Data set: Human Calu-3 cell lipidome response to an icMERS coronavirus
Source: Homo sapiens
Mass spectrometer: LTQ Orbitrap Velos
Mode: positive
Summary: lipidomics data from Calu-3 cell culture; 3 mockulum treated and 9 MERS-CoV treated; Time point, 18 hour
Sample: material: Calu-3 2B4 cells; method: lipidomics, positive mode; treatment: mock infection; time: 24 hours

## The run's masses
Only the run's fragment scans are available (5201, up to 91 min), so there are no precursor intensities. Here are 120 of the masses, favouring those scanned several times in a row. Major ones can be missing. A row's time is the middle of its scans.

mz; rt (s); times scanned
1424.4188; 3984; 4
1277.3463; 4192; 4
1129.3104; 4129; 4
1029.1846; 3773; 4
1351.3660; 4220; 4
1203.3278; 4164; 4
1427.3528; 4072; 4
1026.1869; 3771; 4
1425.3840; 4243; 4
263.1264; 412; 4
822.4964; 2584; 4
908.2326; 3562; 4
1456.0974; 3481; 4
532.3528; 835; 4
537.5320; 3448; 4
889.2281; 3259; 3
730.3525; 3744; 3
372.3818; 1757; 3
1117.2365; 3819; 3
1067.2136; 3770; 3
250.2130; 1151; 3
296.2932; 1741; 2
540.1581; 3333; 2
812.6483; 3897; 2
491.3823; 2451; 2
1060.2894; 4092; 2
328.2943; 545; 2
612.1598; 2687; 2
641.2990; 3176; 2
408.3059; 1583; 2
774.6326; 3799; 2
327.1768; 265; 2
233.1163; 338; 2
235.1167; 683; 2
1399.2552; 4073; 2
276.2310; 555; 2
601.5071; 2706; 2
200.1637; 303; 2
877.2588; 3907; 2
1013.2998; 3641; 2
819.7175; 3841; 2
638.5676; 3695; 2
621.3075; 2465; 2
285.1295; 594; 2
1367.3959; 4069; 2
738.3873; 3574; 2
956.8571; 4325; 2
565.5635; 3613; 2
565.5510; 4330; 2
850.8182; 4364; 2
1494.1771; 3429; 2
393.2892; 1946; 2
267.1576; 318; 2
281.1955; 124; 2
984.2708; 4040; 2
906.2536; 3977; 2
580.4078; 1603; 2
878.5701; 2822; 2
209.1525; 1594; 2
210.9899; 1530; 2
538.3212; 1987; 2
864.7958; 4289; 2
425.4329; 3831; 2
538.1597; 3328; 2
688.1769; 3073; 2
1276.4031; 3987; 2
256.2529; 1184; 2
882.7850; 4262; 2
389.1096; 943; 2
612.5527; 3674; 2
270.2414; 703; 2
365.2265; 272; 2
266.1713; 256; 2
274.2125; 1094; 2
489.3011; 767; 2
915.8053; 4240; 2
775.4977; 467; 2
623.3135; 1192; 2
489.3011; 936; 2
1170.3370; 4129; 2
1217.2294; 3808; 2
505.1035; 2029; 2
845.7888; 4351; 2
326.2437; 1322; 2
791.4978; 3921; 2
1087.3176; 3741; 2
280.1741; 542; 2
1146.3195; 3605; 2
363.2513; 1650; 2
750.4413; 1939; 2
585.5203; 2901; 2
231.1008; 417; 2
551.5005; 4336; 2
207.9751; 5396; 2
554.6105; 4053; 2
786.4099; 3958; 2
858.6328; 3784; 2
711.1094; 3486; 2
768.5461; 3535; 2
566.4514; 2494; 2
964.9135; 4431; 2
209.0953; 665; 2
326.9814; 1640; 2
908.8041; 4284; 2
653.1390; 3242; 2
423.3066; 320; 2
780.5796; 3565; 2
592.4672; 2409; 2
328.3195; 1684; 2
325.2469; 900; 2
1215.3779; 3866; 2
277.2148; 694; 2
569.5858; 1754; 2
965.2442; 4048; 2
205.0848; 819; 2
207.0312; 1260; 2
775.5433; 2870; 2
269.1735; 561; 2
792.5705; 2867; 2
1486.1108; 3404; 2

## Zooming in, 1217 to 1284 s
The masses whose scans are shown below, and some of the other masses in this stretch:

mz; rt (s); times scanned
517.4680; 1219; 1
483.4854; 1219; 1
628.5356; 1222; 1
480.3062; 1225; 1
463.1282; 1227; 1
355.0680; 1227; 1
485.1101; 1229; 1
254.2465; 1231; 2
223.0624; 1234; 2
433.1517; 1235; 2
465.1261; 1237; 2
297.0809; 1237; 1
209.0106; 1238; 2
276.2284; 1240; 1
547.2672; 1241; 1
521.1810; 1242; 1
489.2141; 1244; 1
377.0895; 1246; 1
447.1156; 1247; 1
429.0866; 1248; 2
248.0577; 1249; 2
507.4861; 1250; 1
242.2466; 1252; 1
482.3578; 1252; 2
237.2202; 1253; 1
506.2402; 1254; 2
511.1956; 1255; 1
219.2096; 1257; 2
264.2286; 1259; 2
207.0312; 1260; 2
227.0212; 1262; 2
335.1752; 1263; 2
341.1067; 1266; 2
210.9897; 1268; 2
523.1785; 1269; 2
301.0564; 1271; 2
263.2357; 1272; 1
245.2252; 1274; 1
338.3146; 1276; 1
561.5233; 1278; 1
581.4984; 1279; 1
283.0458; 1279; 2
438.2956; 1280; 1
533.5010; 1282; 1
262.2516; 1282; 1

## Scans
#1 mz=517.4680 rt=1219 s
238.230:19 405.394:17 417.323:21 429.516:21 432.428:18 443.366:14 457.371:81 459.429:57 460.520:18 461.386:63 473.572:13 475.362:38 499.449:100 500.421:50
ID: Tentative composition C31H62N2NaO2+. Another ion of the same compound would help confirm this. Some main peaks are unassigned, so the spectrum may be mixed.

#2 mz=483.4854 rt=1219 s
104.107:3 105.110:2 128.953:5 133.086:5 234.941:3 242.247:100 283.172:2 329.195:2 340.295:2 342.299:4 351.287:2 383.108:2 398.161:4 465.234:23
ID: The ion at 242.247 would be the monomer if this is a proton-bound dimer. Ranked ion formulas (unconfirmed): C30H63N2O2+ 0.15. By mass alone: 133.086 C6H13O3+.

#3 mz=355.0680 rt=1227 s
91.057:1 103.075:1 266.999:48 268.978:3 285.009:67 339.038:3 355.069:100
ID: Reads as siloxane background ion.

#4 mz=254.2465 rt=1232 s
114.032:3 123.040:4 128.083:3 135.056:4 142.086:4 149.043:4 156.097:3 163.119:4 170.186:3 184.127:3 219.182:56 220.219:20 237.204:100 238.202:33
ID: Tentative composition C16H32NO+. A better scan would help confirm this. Some main peaks are unassigned, so the spectrum may be mixed.

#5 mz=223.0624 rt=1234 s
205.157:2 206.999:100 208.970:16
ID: Reads as siloxane background ion. A better scan would help confirm this.

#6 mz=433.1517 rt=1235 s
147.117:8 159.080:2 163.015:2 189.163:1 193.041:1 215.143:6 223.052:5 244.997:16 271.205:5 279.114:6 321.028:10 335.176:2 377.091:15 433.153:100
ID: Ranked ion formulas (unconfirmed): C24H27NaO4P+ 0.12. Precursor loses C4H8 to 377.091, H3PO4 to 335.176. By mass alone: 147.117 C11H15+.

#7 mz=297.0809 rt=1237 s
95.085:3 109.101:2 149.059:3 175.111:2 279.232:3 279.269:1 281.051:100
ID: Reads as siloxane background ion. A better scan would help confirm this.

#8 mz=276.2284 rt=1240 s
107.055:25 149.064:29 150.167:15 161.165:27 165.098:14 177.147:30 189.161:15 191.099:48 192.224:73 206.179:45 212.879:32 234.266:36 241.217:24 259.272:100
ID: Ion formula C16H31NNaO+; adduct and structure open. Another ion of the same compound would help confirm this. Some main peaks are unassigned, so the spectrum may be mixed.

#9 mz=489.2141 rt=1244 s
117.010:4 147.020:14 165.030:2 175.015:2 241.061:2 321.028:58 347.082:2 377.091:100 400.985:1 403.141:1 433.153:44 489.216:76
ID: Ranked ion formulas (unconfirmed): C23H39O7P2+ 0.28. Precursor loses C4H8 to 433.153.

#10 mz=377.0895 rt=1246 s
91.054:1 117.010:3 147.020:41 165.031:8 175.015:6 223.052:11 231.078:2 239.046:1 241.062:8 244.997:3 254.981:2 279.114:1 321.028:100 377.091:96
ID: Reads as metal adduct ion.

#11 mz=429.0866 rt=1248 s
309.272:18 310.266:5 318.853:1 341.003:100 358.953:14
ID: Reads as siloxane background ion. A better scan would help confirm this.

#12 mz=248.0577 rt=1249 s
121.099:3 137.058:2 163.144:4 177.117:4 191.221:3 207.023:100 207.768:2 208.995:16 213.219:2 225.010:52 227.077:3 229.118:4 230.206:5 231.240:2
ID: Reads as siloxane background ion. A better scan would help confirm this.

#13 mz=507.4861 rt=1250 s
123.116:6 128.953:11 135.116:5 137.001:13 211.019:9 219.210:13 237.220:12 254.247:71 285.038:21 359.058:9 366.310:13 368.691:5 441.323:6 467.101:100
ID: Ion formula C32H63N2O2+; adduct and structure open. A better scan would help confirm this.

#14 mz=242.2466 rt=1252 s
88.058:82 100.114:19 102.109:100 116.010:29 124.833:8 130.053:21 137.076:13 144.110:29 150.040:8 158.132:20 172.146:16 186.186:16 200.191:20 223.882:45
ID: Tentative composition C15H32NO+. A better scan would help confirm this. Some main peaks are unassigned, so the spectrum may be mixed.

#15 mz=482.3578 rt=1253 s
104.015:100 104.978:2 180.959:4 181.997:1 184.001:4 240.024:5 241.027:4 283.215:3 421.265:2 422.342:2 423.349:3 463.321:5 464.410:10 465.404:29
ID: Ion formula C24H53NO6P+; adduct and structure open. A better scan would help confirm this. Some main peaks are unassigned, so the spectrum may be mixed.

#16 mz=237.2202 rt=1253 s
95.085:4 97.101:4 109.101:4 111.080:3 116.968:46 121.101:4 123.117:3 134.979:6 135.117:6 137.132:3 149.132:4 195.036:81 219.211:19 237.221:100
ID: Ion formula C16H29O+; adduct and structure open. Some main peaks are unassigned, so the spectrum may be mixed.

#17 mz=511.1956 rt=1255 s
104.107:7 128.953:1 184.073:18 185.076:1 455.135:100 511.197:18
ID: Precursor loses C4H8 to 455.135. By mass alone: 104.107 C5H14NO+.

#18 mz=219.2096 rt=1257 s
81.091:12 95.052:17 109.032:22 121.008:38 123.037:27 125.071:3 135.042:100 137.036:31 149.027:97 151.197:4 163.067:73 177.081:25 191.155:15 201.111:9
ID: Ion formula C16H27+; adduct and structure open. A better scan would help confirm this. Some main peaks are unassigned, so the spectrum may be mixed.

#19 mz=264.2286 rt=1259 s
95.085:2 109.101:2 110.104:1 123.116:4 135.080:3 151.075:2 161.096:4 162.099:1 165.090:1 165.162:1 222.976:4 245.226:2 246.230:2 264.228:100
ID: Unknown.

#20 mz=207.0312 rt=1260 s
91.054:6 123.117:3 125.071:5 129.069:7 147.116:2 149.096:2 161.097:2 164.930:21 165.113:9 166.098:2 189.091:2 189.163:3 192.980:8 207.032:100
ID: By mass alone: 91.054 C7H7+.

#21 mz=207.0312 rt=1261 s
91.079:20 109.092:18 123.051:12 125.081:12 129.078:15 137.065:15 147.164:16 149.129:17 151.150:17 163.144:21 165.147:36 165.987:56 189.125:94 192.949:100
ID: No annotation.

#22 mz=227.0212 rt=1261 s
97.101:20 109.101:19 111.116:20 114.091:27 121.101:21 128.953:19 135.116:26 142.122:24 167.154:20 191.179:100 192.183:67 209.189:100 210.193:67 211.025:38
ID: Unknown.

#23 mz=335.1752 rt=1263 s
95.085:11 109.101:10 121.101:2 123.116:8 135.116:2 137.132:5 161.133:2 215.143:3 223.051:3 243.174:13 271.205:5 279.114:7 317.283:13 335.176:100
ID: Precursor loses C4H8 to 279.114. By mass alone: 161.133 C12H17+, 137.132 C10H17+, 135.116 C10H15+, 123.116 C9H15+, 121.101 C9H13+, 109.101 C8H13+, 95.085 C7H11+.

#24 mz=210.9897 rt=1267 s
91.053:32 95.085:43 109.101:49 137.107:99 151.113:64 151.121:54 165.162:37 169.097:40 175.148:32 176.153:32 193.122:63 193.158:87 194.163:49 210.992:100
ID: Not annotated.

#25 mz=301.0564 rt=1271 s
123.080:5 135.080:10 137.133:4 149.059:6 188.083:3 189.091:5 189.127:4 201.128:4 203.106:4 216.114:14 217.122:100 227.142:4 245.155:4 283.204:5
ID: By mass alone: 123.080 C8H11O+.

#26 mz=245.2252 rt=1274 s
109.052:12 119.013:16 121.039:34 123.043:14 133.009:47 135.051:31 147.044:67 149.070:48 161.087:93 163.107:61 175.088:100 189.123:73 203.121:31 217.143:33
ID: Tentative composition C18H29+. Another ion of the same compound would help confirm this. Some main peaks are unassigned, so the spectrum may be mixed.

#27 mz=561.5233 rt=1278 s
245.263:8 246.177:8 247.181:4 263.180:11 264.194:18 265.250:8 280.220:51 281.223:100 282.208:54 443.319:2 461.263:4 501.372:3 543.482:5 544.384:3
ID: Tentative composition C36H67N2O2+. What was isolated is the M+2 isotope of that ion.

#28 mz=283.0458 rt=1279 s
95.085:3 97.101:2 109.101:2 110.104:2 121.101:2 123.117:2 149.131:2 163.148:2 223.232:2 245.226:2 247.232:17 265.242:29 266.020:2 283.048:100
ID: By mass alone: 97.101 C7H13+, 95.085 C7H11+.

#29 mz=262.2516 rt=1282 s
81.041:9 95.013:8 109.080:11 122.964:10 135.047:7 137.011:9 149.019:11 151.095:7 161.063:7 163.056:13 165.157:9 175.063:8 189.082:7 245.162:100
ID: Tentative composition C18H32N+. A better scan would help confirm this. Some main peaks are unassigned, so the spectrum may be mixed.

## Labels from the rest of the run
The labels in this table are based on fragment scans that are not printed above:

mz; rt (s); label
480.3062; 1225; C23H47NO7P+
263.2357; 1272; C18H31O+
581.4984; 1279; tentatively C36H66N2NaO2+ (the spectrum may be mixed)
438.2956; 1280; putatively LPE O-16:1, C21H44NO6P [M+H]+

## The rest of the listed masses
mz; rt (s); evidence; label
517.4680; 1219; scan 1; tentatively C31H62N2NaO2+ (the spectrum may be mixed)
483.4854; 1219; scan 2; not assigned
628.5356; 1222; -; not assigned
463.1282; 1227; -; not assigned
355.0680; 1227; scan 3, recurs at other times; probably a siloxane background ion (perhaps background, or a peak's tail)
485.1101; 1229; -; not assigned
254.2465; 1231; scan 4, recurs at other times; tentatively C16H32NO+ (the spectrum may be mixed) (perhaps background, or a peak's tail)
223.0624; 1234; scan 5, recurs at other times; probably a siloxane background ion (perhaps background, or a peak's tail)
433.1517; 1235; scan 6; not assigned
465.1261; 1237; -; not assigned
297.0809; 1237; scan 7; probably a siloxane background ion
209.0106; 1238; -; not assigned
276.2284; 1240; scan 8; probably C16H31NNaO+ (the spectrum may be mixed)
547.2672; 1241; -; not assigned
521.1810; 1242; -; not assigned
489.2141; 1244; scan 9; not assigned
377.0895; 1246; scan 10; probably a metal adduct ion
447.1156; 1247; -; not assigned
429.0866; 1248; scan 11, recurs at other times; probably a siloxane background ion (perhaps background, or a peak's tail)
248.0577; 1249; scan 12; probably a siloxane background ion
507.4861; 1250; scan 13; probably C32H63N2O2+
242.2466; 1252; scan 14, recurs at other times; tentatively C15H32NO+ (the spectrum may be mixed) (perhaps background, or a peak's tail)
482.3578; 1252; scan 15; probably C24H53NO6P+ (the spectrum may be mixed)
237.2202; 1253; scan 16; probably C16H29O+ (the spectrum may be mixed)
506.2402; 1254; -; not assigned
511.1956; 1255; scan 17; not assigned
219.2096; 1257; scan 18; probably C16H27+ (the spectrum may be mixed)
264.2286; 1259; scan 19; not assigned
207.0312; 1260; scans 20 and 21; not assigned
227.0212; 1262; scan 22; not assigned
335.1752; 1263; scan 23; not assigned
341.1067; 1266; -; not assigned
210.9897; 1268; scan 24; not assigned
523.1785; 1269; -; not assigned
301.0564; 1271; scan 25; not assigned
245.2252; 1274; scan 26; tentatively C18H29+ (the spectrum may be mixed)
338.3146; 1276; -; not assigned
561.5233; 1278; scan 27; perhaps an isotope peak of C36H67N2O2+
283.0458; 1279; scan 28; not assigned
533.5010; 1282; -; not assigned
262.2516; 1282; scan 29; tentatively C18H32N+ (the spectrum may be mixed)